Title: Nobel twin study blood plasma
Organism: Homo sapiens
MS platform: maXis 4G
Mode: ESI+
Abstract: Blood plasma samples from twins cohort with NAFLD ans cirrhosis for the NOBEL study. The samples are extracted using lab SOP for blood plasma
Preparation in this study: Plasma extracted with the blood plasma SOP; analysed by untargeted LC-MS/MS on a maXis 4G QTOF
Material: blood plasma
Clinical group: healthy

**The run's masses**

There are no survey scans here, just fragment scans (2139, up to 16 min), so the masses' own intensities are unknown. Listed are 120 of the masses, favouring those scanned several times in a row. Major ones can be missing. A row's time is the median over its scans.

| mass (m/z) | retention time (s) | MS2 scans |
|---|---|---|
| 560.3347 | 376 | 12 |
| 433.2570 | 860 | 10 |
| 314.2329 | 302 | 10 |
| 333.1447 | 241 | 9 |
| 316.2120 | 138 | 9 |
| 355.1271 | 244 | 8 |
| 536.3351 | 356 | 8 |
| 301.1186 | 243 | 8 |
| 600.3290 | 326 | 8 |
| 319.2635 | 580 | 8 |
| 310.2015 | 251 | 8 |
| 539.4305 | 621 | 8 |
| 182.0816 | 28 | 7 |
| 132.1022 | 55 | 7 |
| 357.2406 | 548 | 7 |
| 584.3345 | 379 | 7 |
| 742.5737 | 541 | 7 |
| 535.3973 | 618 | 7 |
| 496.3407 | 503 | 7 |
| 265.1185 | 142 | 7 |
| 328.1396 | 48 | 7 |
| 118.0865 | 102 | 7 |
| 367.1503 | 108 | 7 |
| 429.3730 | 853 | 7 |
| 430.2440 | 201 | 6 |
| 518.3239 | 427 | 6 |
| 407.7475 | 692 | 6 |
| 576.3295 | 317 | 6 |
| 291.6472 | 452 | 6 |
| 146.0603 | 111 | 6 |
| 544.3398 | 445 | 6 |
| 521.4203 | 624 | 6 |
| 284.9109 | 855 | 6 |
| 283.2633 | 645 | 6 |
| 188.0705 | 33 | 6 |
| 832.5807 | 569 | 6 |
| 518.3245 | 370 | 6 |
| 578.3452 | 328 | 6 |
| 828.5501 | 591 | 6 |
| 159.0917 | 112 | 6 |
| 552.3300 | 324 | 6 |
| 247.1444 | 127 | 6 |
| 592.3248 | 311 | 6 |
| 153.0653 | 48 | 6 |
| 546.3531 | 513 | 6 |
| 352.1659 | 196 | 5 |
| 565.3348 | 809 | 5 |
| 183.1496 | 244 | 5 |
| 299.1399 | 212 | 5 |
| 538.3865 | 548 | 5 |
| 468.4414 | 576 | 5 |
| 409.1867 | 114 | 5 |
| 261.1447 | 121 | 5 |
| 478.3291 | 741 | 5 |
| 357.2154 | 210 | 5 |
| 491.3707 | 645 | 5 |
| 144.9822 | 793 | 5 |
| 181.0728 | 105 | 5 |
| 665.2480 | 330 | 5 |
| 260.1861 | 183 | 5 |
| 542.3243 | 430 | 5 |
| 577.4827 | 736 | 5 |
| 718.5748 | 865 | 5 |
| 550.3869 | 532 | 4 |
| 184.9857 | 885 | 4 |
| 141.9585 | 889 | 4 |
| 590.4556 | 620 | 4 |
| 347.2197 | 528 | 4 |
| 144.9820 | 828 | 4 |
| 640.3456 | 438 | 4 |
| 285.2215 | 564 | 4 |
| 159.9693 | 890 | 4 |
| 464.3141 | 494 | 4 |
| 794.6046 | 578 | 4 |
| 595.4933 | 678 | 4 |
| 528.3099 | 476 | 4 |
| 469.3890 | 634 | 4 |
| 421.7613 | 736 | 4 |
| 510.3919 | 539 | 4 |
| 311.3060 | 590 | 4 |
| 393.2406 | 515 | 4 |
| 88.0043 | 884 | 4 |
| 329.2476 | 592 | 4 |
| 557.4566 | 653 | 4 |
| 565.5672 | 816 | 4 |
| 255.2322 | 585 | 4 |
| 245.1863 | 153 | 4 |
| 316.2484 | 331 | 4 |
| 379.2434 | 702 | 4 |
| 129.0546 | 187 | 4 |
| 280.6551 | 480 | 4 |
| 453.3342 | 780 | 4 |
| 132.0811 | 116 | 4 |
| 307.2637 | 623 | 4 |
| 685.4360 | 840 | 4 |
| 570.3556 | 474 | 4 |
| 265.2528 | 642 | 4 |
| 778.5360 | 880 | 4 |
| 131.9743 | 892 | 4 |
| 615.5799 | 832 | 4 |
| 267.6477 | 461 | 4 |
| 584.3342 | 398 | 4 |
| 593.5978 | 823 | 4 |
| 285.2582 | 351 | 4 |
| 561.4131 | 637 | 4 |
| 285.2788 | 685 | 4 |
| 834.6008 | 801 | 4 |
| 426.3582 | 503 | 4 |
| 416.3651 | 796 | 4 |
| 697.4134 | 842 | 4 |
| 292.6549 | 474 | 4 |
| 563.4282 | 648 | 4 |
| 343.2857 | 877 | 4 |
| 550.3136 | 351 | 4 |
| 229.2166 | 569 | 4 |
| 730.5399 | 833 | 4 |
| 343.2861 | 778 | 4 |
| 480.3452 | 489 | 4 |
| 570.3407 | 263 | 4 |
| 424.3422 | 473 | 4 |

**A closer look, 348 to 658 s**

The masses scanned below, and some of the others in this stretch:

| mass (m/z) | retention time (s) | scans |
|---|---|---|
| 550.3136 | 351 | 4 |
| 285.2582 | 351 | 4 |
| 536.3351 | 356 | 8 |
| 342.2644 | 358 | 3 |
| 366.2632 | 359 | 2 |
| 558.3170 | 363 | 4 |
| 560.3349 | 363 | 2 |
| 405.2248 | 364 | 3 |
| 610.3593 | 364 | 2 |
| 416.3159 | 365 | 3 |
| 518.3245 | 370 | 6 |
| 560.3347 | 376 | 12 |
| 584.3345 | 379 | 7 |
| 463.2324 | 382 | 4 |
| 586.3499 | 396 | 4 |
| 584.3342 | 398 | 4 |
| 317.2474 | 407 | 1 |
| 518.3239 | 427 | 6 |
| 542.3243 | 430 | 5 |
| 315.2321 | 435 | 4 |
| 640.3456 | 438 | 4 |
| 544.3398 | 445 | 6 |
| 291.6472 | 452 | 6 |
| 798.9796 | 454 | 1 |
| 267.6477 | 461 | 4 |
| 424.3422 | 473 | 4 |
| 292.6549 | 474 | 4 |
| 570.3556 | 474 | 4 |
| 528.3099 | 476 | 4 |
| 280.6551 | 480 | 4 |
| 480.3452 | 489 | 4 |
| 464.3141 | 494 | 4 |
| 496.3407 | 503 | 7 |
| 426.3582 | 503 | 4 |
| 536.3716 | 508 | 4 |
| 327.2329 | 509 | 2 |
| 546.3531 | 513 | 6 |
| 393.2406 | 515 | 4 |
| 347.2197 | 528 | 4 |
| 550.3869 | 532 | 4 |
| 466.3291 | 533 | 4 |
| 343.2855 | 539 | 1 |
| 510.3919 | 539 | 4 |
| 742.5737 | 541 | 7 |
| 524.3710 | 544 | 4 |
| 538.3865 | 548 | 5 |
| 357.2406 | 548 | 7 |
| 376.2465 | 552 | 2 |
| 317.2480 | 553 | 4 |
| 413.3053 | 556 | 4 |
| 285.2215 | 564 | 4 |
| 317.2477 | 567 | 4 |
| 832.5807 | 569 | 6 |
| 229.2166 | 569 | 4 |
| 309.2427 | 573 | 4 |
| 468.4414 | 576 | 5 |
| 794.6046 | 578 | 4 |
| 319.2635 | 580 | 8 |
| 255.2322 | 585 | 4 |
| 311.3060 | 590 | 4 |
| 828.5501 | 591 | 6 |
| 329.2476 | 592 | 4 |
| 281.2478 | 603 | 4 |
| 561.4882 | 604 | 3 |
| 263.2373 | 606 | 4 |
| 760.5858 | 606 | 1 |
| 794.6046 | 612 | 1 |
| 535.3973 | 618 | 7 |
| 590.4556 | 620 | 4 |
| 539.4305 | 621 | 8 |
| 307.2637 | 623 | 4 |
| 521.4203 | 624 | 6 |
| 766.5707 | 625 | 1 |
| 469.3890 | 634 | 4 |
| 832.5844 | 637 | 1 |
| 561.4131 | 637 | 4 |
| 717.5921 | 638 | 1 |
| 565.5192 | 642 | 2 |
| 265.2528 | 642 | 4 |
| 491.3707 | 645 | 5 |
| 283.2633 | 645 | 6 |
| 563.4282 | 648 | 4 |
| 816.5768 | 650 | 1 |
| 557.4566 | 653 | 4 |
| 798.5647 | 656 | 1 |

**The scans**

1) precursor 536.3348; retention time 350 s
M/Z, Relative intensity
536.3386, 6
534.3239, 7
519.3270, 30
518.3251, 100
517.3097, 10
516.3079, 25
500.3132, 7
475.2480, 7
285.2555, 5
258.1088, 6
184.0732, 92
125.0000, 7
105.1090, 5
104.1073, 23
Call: Ion C26H51NO8P+, likely [M+H]+ of C26H50NO8P; structure open. Class: Glycerophospholipids.
Peak formulas, by exact mass:
104.1073 C5H14NO+
125.0000 C2H6O4P+
500.3132 C26H47NO6P+ loss of 2 H2O
518.3251 C26H49NO7P+ loss of H2O
536.3386 precursor

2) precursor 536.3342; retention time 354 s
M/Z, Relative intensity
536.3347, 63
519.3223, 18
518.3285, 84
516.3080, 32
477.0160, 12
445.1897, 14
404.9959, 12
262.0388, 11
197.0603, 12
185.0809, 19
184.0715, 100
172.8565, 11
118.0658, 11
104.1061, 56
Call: Composition C26H51NO8P+; not identified further.

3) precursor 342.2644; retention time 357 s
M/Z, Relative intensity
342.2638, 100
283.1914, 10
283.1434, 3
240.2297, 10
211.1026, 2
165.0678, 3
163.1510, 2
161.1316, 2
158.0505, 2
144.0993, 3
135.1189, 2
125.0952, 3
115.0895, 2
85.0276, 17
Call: Tentative composition C19H36NO4+. Class: Fatty Acyls.
Peak formulas, by exact mass:
85.0276 C4H5O2+
125.0952 C8H13O+
161.1316 C12H17+
283.1914 C16H27O4+ loss of C3H9N
342.2638 precursor

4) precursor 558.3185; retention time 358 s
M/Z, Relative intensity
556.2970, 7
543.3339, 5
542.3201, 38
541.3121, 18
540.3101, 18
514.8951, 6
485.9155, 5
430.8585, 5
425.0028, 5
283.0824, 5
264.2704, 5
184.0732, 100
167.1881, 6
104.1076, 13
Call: Ion C28H49NO8P+, likely [M+H]+ of C28H48NO8P; structure open.
Peak formulas, by exact mass:
104.1076 C5H14NO+
540.3101 C28H47NO7P+ loss of H2O

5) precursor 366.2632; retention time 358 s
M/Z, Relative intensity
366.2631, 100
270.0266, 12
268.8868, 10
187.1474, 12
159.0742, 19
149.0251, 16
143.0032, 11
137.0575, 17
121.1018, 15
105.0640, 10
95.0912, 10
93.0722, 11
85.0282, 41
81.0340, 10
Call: Tentative composition C21H36NO4+.

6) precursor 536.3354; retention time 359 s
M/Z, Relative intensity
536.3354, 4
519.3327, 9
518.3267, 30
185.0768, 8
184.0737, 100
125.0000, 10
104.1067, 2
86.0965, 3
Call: Ion C26H51NO8P+, likely [M+H]+ of C26H50NO8P; structure open. Class: Glycerophospholipids.
Peak formulas, by exact mass:
125.0000 C2H6O4P+
536.3354 precursor

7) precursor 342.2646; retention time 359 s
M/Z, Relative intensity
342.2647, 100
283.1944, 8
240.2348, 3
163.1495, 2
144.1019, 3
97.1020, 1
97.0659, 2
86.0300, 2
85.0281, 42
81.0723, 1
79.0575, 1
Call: Composition C19H36NO4+; not identified further. A better scan would help confirm this.
Peak formulas, by exact mass:
85.0281 C4H5O2+
144.1019 C7H14NO2+
342.2647 precursor

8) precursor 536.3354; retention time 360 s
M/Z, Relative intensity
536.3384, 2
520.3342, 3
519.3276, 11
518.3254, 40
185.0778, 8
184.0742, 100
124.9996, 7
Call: Ion C26H51NO8P+, likely [M+H]+ of C26H50NO8P; structure open.
Peak formulas, by exact mass:
124.9996 C2H6O4P+
518.3254 C26H49NO7P+ loss of H2O
536.3384 precursor

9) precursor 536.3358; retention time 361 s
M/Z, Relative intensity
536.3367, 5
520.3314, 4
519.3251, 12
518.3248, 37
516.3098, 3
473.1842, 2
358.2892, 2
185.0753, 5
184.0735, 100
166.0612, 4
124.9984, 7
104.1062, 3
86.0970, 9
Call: Ion C26H51NO8P+, likely [M+H]+ of C26H50NO8P; structure open. Class: Glycerophospholipids.
Peak formulas, by exact mass:
86.0970 C5H12N+
518.3248 C26H49NO7P+ loss of H2O
536.3367 precursor

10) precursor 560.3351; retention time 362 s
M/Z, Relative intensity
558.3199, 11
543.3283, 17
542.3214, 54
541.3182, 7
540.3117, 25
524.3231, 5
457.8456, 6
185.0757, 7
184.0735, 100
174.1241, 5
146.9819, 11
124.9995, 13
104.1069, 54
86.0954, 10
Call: Tentatively the lipid LPC 20:4;O (C28H50NO8P, [M+H]+).
Peak formulas, by exact mass:
104.1069 C5H14NO+
124.9995 C2H6O4P+

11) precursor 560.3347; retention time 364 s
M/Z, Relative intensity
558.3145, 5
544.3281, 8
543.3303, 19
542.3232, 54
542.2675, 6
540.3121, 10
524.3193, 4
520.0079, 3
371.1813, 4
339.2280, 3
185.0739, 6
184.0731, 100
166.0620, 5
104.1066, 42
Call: Ion C28H51NO8P+, likely [M+H]+ of C28H50NO8P; structure open.
Peak formulas, by exact mass:
104.1066 C5H14NO+
166.0620 C5H13NO3P+
542.3232 C28H49NO7P+ loss of H2O
543.3303 C28H50NO7P+•

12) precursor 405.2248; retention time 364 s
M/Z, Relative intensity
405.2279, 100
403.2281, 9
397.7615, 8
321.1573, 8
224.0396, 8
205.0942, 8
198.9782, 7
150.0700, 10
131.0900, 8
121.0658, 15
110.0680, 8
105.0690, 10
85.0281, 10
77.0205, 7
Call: Low-mass fragments fit 85.0281 C4H5O2+. No confident formula. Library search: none.

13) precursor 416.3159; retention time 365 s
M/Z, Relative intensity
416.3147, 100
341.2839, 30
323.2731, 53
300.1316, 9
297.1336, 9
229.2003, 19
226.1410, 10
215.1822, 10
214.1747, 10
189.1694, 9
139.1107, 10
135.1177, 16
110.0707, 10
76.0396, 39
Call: Tentatively Glycolithocholic acid, CC(CCC(=O)NCC(=O)O)C1CCC2C3CCC4CC(O)CCC4(C)C3CCC12C or a related isomer (C26H43NO4, [M+H-H2O]+).

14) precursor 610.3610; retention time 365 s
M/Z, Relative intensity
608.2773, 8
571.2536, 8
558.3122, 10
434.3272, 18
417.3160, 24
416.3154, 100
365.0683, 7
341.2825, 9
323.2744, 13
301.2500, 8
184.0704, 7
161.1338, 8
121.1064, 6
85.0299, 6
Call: Ion C32H52NO10+, likely [M+H]+ of C32H51NO10; structure open. A better scan would help confirm this.
Candidates for C32H51NO10 [M+H]+, with the chance of each:
CC(CCC(=O)NCC(=O)O)C1CCC2C3CCC4CC(OC5OC(C(=O)O)C(O)C(O)C5O)CCC4(C)C3CCC12C 0.18
other 0.82
Peak formulas, by exact mass:
323.2744 C24H35+
341.2825 C24H37O+
416.3154 C26H42NO3+
434.3272 C26H44NO4+

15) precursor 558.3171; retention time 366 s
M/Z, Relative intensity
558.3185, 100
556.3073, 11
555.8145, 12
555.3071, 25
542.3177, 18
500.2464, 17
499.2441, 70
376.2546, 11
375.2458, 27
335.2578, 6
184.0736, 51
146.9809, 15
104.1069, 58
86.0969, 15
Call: Likely the lipid PC 18:1 (C26H50NO8P, [M+Na]+).
Peak formulas, by exact mass:
86.0969 C5H12N+
104.1069 C5H14NO+
146.9809 C2H5NaO4P+
335.2578 C21H35O3+
499.2441 C23H41NaO8P+ loss of C3H9N
558.3185 precursor

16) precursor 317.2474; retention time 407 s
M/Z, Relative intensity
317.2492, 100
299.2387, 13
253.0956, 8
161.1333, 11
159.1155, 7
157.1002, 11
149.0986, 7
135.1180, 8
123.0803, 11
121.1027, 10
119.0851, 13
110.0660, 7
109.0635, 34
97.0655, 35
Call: Composition C21H33O2+; not identified further.

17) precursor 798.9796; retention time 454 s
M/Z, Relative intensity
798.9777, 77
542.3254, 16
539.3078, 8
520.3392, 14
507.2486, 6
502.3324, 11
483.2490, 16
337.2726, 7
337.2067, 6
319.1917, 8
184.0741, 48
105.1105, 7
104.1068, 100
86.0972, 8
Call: Low-mass fragments fit 104.1068 C5H14NO+, 86.0972 C5H12N+. Commonly read as 104.1068 (choline), though other structures fit. No confident formula. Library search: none.

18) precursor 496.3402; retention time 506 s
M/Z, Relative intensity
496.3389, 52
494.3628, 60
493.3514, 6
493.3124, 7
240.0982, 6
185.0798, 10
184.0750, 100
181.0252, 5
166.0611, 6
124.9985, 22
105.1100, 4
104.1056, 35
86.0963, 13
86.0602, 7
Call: Composition C24H51NO7P+; not identified further. A better scan would help confirm this.

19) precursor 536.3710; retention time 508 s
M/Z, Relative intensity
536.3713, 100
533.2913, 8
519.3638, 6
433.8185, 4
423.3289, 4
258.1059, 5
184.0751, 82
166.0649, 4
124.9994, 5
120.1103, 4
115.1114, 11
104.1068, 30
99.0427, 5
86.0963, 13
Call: Likely the lipid LPC 19:1 (C27H54NO7P, [M+H]+).
Peak formulas, by exact mass:
86.0963 C5H12N+
104.1068 C5H14NO+
115.1114 C7H15O+
124.9994 C2H6O4P+
166.0649 C12H8N+
536.3713 precursor

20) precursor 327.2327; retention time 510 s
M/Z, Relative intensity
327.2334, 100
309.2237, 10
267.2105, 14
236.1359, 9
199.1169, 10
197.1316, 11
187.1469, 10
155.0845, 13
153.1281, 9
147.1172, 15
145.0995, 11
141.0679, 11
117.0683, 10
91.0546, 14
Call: Composition C22H31O2+; not identified further.

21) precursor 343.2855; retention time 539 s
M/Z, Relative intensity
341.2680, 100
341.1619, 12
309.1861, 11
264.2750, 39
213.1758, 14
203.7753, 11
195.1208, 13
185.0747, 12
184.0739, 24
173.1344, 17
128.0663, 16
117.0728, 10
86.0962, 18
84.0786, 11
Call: Low-mass fragments fit 86.0962 C5H12N+. No confident formula. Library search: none.

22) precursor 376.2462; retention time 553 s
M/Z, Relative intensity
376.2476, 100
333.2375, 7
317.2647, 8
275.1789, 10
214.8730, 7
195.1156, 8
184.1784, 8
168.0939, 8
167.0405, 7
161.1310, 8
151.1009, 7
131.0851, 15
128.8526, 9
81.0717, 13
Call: Low-mass fragments fit 131.0851 C10H11+. No confident formula. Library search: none.

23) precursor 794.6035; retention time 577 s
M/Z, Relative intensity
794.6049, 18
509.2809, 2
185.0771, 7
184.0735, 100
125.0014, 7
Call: Level 3: PC O-38:5 | C46H84NO7P | [M+H]+.

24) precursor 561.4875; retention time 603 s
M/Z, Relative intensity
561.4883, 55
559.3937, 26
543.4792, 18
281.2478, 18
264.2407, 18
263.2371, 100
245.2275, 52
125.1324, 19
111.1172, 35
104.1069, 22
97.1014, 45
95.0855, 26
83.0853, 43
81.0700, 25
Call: Composition C36H65O4+; not identified further. Class: Fatty Acyls.
Peak formulas, by exact mass:
81.0700 C6H9+
83.0853 C6H11+
95.0855 C7H11+
97.1014 C7H13+
111.1172 C8H15+
125.1324 C9H17+
245.2275 C18H29+
263.2371 C18H31O+
281.2478 C18H33O2+
543.4792 C36H63O3+ loss of H2O
561.4883 precursor

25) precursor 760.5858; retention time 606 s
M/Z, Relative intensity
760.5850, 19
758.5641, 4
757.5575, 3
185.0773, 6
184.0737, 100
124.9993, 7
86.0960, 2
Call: Fragments are those of a phosphatidylcholine. Mass fits PC 34:1, C42H82NO8P, as [M+H]+. Only the total of carbons and double bonds is known.
Peak formulas, by exact mass:
124.9993 C2H6O4P+
760.5850 precursor

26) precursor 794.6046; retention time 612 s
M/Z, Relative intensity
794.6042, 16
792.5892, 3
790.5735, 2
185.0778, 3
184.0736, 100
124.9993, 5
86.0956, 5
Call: Lipid: PC O-38:5 (C46H84NO7P, [M+H]+).
Peak formulas, by exact mass:
86.0956 C5H12N+
124.9993 C2H6O4P+
794.6042 precursor

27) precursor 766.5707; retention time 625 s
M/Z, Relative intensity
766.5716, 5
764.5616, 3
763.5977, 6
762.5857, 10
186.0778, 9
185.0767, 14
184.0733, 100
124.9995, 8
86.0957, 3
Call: Lipid: PC O-36:5 (C44H80NO7P, [M+H]+). Only the total of carbons and double bonds is known.
Peak formulas, by exact mass:
124.9995 C2H6O4P+
766.5716 precursor

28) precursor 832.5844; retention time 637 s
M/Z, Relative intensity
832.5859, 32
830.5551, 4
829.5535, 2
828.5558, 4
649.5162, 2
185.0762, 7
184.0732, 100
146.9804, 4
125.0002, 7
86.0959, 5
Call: Ion C48H83NO8P+, likely [M+H]+ of C48H82NO8P; structure open. Class: Glycerophospholipids.
Peak formulas, by exact mass:
86.0959 C5H12N+
125.0002 C2H6O4P+
832.5859 precursor

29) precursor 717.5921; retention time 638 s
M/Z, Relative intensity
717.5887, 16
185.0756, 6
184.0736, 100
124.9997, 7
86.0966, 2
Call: [M+H]+ of SM 35:1;O2, C40H81N2O6P (rule-based lipid annotation).
Peak formulas, by exact mass:
124.9997 C2H6O4P+
717.5887 precursor

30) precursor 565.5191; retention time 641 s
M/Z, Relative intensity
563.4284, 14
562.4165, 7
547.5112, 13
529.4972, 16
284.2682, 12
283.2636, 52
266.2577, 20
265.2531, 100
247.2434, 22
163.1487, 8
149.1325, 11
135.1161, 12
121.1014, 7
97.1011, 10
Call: Composition C36H69O4+; not identified further. Class: Fatty Acyls.
Peak formulas, by exact mass:
97.1011 C7H13+
121.1014 C9H13+
135.1161 C10H15+
149.1325 C11H17+
163.1487 C12H19+
265.2531 C18H33O+
283.2636 C18H35O2+
529.4972 C36H65O2+ loss of 2 H2O
547.5112 C36H67O3+ loss of H2O

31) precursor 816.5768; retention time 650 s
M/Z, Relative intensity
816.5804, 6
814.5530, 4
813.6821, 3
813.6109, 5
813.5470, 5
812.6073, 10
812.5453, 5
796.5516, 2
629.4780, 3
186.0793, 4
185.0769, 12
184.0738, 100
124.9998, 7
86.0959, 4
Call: Tentatively the lipid PC 36:3;O2 (C44H82NO10P, [M+H]+).
Peak formulas, by exact mass:
124.9998 C2H6O4P+
816.5804 precursor

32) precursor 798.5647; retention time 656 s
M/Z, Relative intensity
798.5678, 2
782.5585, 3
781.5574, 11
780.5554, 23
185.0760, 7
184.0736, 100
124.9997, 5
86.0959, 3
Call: Lipid PC 36:4;O (C44H80NO9P, [M+H]+); chains and positions are not fixed.
Peak formulas, by exact mass:
124.9997 C2H6O4P+
780.5554 C44H79NO8P+ loss of H2O
798.5678 precursor

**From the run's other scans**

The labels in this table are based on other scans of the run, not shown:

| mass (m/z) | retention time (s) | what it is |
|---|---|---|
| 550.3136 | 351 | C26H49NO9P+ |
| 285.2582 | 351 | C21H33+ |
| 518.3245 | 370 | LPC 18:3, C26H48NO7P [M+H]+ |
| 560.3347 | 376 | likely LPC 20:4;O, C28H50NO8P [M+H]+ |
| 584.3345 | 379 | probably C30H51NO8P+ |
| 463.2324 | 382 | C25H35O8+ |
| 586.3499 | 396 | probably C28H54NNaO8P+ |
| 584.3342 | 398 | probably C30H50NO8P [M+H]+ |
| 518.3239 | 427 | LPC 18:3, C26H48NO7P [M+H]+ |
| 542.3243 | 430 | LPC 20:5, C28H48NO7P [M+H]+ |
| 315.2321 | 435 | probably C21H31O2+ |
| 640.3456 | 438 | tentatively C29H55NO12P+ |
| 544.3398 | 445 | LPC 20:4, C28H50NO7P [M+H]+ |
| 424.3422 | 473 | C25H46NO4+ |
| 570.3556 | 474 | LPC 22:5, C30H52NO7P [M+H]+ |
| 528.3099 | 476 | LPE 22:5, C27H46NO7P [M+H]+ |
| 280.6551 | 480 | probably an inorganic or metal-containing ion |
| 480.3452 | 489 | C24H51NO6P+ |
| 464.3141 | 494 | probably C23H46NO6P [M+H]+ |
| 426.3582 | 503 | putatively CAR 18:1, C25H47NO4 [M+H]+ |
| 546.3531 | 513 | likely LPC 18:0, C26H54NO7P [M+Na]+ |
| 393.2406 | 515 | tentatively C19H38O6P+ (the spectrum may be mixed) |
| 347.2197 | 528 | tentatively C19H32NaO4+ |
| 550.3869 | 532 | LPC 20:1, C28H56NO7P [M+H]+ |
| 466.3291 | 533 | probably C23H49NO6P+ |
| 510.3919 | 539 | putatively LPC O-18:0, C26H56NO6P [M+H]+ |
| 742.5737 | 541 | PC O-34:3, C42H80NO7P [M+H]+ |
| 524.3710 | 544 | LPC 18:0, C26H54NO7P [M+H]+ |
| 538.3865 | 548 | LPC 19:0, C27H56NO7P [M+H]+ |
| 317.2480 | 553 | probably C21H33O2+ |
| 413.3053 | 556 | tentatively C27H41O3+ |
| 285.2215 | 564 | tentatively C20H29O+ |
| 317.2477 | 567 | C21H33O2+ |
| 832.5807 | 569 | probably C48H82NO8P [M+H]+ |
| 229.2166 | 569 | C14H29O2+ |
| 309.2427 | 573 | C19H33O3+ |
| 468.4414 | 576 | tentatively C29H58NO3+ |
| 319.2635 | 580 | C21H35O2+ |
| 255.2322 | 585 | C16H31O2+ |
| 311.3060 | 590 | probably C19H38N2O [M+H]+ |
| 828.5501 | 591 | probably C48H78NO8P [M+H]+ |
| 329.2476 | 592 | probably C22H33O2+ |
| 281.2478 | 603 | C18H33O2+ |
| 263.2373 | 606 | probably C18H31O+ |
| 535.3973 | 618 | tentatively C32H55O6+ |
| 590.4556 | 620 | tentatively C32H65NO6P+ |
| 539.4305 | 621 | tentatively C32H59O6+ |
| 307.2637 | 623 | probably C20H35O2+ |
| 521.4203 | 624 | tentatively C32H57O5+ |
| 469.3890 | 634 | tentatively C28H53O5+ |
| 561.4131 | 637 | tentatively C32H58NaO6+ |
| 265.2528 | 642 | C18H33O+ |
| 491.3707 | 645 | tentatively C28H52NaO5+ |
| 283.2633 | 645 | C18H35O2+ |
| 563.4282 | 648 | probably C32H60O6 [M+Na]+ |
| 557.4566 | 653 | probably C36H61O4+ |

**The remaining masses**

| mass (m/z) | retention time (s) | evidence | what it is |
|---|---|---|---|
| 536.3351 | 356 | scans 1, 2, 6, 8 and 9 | probably C26H50NO8P [M+H]+ |
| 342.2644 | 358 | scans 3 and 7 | tentatively C19H36NO4+ |
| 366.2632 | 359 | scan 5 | tentatively C21H36NO4+ |
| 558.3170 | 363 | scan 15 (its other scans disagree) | likely PC 18:1, C26H50NO8P [M+Na]+ |
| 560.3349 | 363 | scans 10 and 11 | tentatively LPC 20:4;O, C28H50NO8P [M+H]+ |
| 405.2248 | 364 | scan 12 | unknown |
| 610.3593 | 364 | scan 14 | probably C32H51NO10 [M+H]+ |
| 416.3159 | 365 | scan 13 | tentatively Glycolithocholic acid or an isomer, C26H43NO4 [M+H-H2O]+ |
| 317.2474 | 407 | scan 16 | probably C21H33O2+ |
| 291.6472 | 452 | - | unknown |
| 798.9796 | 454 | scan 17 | unknown |
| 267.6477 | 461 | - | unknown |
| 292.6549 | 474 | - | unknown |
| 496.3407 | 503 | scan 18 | probably C24H51NO7P+ |
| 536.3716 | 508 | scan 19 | likely LPC 19:1, C27H54NO7P [M+H]+ |
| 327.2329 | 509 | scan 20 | probably C22H31O2+ |
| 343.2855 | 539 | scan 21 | unknown |
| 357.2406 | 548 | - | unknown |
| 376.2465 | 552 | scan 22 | unknown |
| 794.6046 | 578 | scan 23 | PC O-38:5, C46H84NO7P [M+H]+ |
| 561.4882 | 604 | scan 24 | C36H65O4+ |
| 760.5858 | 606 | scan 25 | PC 34:1, C42H82NO8P [M+H]+ |
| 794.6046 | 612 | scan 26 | PC O-38:5, C46H84NO7P [M+H]+ |
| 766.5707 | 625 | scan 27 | PC O-36:5, C44H80NO7P [M+H]+ |
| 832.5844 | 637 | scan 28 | probably C48H82NO8P [M+H]+ |
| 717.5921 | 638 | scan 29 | SM 35:1;O2, C40H81N2O6P [M+H]+ |
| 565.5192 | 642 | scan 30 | C36H69O4+ |
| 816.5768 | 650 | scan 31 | tentatively PC 36:3;O2, C44H82NO10P [M+H]+ |
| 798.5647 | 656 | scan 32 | PC 36:4;O, C44H80NO9P [M+H]+ |